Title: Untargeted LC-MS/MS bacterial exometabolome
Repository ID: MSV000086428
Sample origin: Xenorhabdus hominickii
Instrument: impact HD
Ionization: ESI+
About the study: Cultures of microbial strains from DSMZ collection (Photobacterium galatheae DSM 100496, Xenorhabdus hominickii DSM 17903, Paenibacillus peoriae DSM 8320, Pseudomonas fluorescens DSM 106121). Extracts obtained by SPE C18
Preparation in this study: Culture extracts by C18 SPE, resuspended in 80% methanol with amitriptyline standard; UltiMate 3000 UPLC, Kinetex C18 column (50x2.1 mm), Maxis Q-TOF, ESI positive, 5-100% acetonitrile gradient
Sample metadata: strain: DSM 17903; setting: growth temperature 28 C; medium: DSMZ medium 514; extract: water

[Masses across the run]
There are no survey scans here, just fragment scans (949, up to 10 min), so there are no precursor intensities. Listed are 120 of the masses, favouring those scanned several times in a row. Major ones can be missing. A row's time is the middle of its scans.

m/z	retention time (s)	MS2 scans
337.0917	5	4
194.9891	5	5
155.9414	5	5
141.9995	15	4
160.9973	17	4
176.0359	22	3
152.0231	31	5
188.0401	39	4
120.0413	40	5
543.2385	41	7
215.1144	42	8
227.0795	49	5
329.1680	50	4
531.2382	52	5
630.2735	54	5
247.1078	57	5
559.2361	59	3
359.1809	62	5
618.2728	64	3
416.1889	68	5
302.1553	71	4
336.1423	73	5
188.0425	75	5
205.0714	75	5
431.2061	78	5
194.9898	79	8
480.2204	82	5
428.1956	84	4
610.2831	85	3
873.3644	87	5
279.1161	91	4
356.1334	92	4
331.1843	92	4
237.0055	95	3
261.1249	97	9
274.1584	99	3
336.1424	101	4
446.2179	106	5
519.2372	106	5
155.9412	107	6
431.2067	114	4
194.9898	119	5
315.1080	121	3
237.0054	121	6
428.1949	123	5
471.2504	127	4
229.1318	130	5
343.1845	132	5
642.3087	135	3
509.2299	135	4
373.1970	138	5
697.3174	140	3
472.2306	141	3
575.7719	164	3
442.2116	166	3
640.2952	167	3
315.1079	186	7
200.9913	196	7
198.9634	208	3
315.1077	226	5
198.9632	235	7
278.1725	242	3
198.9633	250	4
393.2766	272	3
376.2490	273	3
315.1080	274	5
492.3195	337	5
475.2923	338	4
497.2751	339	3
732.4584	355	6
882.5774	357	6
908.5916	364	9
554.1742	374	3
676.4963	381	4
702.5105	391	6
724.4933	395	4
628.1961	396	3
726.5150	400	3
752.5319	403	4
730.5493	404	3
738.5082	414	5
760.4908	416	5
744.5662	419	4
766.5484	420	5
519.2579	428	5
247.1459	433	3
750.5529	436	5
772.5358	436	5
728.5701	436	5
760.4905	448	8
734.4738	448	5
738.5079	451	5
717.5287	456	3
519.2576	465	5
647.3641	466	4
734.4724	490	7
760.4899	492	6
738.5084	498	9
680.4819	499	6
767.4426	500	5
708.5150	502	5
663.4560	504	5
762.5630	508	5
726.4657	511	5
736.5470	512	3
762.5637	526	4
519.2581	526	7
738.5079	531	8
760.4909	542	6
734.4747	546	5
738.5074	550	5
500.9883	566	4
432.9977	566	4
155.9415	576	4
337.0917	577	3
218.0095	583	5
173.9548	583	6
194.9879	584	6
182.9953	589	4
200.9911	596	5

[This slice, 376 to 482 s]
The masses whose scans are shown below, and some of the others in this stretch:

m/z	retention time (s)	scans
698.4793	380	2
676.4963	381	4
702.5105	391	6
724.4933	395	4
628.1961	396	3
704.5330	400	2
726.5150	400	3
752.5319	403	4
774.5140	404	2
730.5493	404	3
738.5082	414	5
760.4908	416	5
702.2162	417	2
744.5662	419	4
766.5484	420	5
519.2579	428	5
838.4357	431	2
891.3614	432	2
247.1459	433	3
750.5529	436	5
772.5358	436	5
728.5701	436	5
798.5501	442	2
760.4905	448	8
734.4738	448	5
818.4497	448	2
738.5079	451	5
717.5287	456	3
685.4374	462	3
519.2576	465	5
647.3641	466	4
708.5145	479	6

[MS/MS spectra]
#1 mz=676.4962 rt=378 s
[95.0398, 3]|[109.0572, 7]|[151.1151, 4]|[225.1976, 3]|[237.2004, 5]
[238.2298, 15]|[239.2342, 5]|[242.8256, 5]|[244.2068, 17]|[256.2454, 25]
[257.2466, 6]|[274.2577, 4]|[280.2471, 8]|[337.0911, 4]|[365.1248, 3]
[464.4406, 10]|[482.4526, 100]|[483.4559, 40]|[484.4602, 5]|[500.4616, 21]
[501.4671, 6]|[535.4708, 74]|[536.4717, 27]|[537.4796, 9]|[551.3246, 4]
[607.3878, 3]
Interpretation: Assigned product ions: 535.4708 C34H63O4+, 244.2068 C17H26N+. phosphatidylethanolamine; PE 31:1; C36H70NO8P; [M+H]+. Sum composition; the individual chains are not resolved.

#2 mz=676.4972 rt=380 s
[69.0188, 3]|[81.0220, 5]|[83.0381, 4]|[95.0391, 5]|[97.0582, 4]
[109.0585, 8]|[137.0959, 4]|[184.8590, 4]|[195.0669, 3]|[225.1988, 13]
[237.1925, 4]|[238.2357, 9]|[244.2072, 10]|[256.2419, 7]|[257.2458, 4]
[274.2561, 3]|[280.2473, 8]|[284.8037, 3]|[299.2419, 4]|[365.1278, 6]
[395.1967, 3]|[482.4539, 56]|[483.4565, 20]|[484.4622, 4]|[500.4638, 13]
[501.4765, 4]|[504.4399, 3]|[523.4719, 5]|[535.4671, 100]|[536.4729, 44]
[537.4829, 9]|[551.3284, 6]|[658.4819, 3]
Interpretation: Fragments: 523.4719 C33H63O4+, 500.4638 C30H62NO4+, 482.4539 C30H60NO3+, 244.2072 C17H26N+. Lipid: PE 31:1 (C36H70NO8P, [M+H]+).

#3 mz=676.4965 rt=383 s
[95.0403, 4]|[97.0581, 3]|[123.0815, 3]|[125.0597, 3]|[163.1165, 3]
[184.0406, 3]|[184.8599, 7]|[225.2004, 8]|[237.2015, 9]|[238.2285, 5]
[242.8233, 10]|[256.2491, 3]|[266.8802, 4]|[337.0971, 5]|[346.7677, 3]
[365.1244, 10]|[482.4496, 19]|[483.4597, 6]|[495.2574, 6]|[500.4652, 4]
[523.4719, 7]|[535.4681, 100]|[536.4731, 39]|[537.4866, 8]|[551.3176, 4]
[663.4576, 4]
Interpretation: Fragments: 537.4866 C34H65O4+, 523.4719 C33H63O4+, 500.4652 C30H62NO4+, 483.4597 C34H59O+. Level 3: PE 31:1 | C36H70NO8P | [M+H]+. Only the total of carbons and double bonds is known.

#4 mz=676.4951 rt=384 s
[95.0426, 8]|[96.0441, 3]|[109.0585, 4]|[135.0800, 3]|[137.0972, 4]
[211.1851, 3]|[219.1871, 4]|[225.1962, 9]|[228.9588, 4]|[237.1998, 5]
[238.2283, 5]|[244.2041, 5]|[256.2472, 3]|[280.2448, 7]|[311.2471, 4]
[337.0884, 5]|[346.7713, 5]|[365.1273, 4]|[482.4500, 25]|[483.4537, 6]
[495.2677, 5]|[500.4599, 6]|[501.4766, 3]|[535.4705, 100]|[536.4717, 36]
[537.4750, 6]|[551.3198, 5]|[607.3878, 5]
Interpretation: Fragment formulas: 535.4705 C34H63O4+, 244.2041 C17H26N+. PE 31:1, C36H70NO8P, [M+H]+; phosphatidylethanolamine by its class-specific fragments. Only the total of carbons and double bonds is known.

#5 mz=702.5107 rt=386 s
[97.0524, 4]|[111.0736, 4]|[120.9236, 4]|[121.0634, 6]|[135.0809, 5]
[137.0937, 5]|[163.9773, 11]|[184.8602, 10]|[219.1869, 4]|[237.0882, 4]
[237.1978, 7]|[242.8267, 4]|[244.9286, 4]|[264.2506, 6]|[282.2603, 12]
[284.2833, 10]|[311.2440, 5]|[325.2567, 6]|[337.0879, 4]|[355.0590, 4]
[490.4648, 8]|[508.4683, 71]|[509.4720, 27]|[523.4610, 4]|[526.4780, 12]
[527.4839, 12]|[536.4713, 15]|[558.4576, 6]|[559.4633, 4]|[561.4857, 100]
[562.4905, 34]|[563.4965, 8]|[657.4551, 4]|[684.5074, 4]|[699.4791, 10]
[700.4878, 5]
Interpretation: Assigned product ions: 561.4857 C36H65O4+, 527.4839 C36H63O2+, 490.4648 C32H60NO2+, 237.0882 C9H18O5P+, 135.0809 C9H11O+, 121.0634 C8H9O+. PE 33:2, C38H72NO8P, [M+H]+; phosphatidylethanolamine by its class-specific fragments. Only the total of carbons and double bonds is known.

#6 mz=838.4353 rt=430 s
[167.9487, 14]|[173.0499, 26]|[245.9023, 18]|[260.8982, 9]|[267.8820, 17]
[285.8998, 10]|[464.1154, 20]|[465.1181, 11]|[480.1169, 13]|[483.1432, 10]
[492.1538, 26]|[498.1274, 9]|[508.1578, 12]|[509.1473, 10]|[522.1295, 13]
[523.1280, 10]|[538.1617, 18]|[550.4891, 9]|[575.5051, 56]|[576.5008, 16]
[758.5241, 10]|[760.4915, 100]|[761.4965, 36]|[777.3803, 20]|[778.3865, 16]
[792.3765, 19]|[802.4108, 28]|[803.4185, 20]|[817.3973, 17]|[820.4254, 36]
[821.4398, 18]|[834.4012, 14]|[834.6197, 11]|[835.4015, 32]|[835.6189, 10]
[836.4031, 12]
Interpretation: Precursor loses H2O to 820.4254, 2 H2O to 802.4108.

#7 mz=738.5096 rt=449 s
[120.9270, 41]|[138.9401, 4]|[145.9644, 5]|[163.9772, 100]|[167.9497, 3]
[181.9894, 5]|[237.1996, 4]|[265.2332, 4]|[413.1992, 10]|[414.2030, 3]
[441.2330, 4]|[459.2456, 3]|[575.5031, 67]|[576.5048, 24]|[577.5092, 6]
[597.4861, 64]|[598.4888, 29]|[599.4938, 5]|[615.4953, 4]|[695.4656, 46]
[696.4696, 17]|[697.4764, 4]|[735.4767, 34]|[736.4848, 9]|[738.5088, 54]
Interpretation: Assigned ions: 695.4656 C39H68O8P+, 575.5031 C37H67O4+, 145.9644 C3HNO4P+. Best ion formula, uncertain: C41H73NO8P+.

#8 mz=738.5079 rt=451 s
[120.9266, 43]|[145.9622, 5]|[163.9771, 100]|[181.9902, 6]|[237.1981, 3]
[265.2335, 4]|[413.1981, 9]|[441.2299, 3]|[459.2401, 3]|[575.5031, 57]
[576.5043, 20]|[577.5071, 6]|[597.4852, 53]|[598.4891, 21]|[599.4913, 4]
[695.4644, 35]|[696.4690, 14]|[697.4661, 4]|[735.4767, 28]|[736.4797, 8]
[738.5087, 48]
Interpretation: Fragments: 695.4644 C39H68O8P+, 575.5031 C37H67O4+. Best ion formula, uncertain: C41H73NO8P+.

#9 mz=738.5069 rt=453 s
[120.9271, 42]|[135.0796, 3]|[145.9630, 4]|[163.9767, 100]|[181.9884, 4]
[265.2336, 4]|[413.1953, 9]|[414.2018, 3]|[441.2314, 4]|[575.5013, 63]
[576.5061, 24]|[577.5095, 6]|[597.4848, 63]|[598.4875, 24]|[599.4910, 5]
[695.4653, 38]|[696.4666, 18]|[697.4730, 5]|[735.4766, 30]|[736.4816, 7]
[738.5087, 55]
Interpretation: Best ion formula, uncertain: C41H73NO8P+.

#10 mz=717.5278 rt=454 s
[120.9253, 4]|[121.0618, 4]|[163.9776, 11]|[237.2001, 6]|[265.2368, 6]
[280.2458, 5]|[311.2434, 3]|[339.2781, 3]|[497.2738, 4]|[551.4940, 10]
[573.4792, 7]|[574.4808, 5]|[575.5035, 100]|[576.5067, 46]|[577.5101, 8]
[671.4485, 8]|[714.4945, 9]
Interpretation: A weak lead: PE 34:2, C39H74NO8P, [M+H]+. The selected precursor is its M+1 isotope peak.

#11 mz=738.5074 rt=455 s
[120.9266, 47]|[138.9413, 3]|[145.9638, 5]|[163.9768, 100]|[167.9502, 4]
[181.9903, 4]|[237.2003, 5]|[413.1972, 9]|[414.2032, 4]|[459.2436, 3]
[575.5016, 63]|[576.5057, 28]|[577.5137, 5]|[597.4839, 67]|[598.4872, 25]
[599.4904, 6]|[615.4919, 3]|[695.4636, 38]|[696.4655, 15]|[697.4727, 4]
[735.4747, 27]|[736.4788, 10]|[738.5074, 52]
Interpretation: Peaks explained: 695.4636 C39H68O8P+, 575.5016 C37H67O4+. Best ion formula, uncertain: C41H73NO8P+.

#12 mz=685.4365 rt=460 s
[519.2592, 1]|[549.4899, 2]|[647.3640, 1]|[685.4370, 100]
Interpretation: Best ion formula, uncertain: C42H63NaO4P+. This ion alone may not settle the call.

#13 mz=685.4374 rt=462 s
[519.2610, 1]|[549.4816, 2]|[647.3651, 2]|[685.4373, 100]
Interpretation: Best ion formula, uncertain: C42H63NaO4P+. This ion alone may not settle the call.

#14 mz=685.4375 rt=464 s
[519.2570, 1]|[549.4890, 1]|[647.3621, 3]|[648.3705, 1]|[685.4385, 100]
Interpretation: Best ion formula, uncertain: C42H63NaO4P+. This ion alone may not settle the call.

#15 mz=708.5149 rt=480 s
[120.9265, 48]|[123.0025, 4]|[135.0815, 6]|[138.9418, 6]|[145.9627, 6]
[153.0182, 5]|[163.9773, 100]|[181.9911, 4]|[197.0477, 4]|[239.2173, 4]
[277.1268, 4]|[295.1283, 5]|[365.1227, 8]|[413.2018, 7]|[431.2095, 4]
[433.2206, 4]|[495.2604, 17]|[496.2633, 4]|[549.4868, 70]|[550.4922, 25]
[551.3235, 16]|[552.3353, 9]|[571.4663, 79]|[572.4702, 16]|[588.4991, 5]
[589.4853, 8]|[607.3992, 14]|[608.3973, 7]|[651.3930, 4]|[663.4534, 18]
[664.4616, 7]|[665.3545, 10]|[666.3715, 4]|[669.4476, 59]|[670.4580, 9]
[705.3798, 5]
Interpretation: Precursor loses C2H7N to 663.4534. Small ions: 135.0815 C9H11O+.

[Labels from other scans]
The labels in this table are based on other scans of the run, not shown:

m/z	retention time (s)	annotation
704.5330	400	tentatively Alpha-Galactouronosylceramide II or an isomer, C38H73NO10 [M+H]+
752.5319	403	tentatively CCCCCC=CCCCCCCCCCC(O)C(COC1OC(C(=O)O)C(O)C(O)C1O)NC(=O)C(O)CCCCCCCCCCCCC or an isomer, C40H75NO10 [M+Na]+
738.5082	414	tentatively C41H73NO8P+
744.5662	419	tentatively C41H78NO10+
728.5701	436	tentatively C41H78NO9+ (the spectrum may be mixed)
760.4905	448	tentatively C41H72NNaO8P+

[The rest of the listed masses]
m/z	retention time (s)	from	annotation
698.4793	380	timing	probably [M+Na]+ of the molecule that gives 676.4963 (PE 31:1)
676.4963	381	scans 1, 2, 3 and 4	PE 31:1, C36H70NO8P [M+H]+
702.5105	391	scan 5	PE 33:2, C38H72NO8P [M+H]+
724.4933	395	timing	probably [M+Na]+ of the molecule that gives 702.5105 (PE 33:2)
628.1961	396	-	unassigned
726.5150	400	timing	probably [M+Na]+ of the molecule that gives 704.5330 (tentatively Alpha-Galactouronosylceramide II or an isomer)
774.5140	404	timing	probably [M+2Na-H]+ of the molecule that gives 752.5319 (C40H75NO10)
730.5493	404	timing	probably [M+H]+ of the molecule that gives 752.5319 (C40H75NO10)
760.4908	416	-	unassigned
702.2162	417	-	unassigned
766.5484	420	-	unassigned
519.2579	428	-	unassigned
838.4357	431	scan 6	unassigned
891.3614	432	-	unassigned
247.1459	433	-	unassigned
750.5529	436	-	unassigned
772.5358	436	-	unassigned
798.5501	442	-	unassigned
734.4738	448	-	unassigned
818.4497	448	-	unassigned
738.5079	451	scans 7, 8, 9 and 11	tentatively C41H73NO8P+
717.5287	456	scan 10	perhaps an isotope peak of C39H75NO8P+
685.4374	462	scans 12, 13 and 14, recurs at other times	tentatively C42H63NaO4P+ (perhaps background, or a peak's tail)
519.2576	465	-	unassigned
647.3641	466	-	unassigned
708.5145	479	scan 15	unassigned

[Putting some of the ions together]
- At 381 s, 2 masses probably come from one molecule, PE 31:1 (C36H70NO8P): 676.4963 [M+H]+ and 698.4793 [M+Na]+.
- At 391 s, 2 masses probably come from one molecule, PE 33:2 (C38H72NO8P): 702.5105 [M+H]+ and 724.4933 [M+Na]+.
- At 400 s, 2 masses probably come from one molecule, tentatively Alpha-Galactouronosylceramide II or an isomer (C38H73NO10): 704.5330 [M+H]+ and 726.5150 [M+Na]+.
- At 403 s, 3 masses probably come from one molecule, tentatively CCCCCC=CCCCCCCCCCC(O)C(COC1OC(C(=O)O)C(O)C(O)C1O)NC(=O)C(O)CCCCCCCCCCCCC or an isomer (C40H75NO10): 752.5319 [M+Na]+, 730.5493 [M+H]+ and 774.5140 [M+2Na-H]+.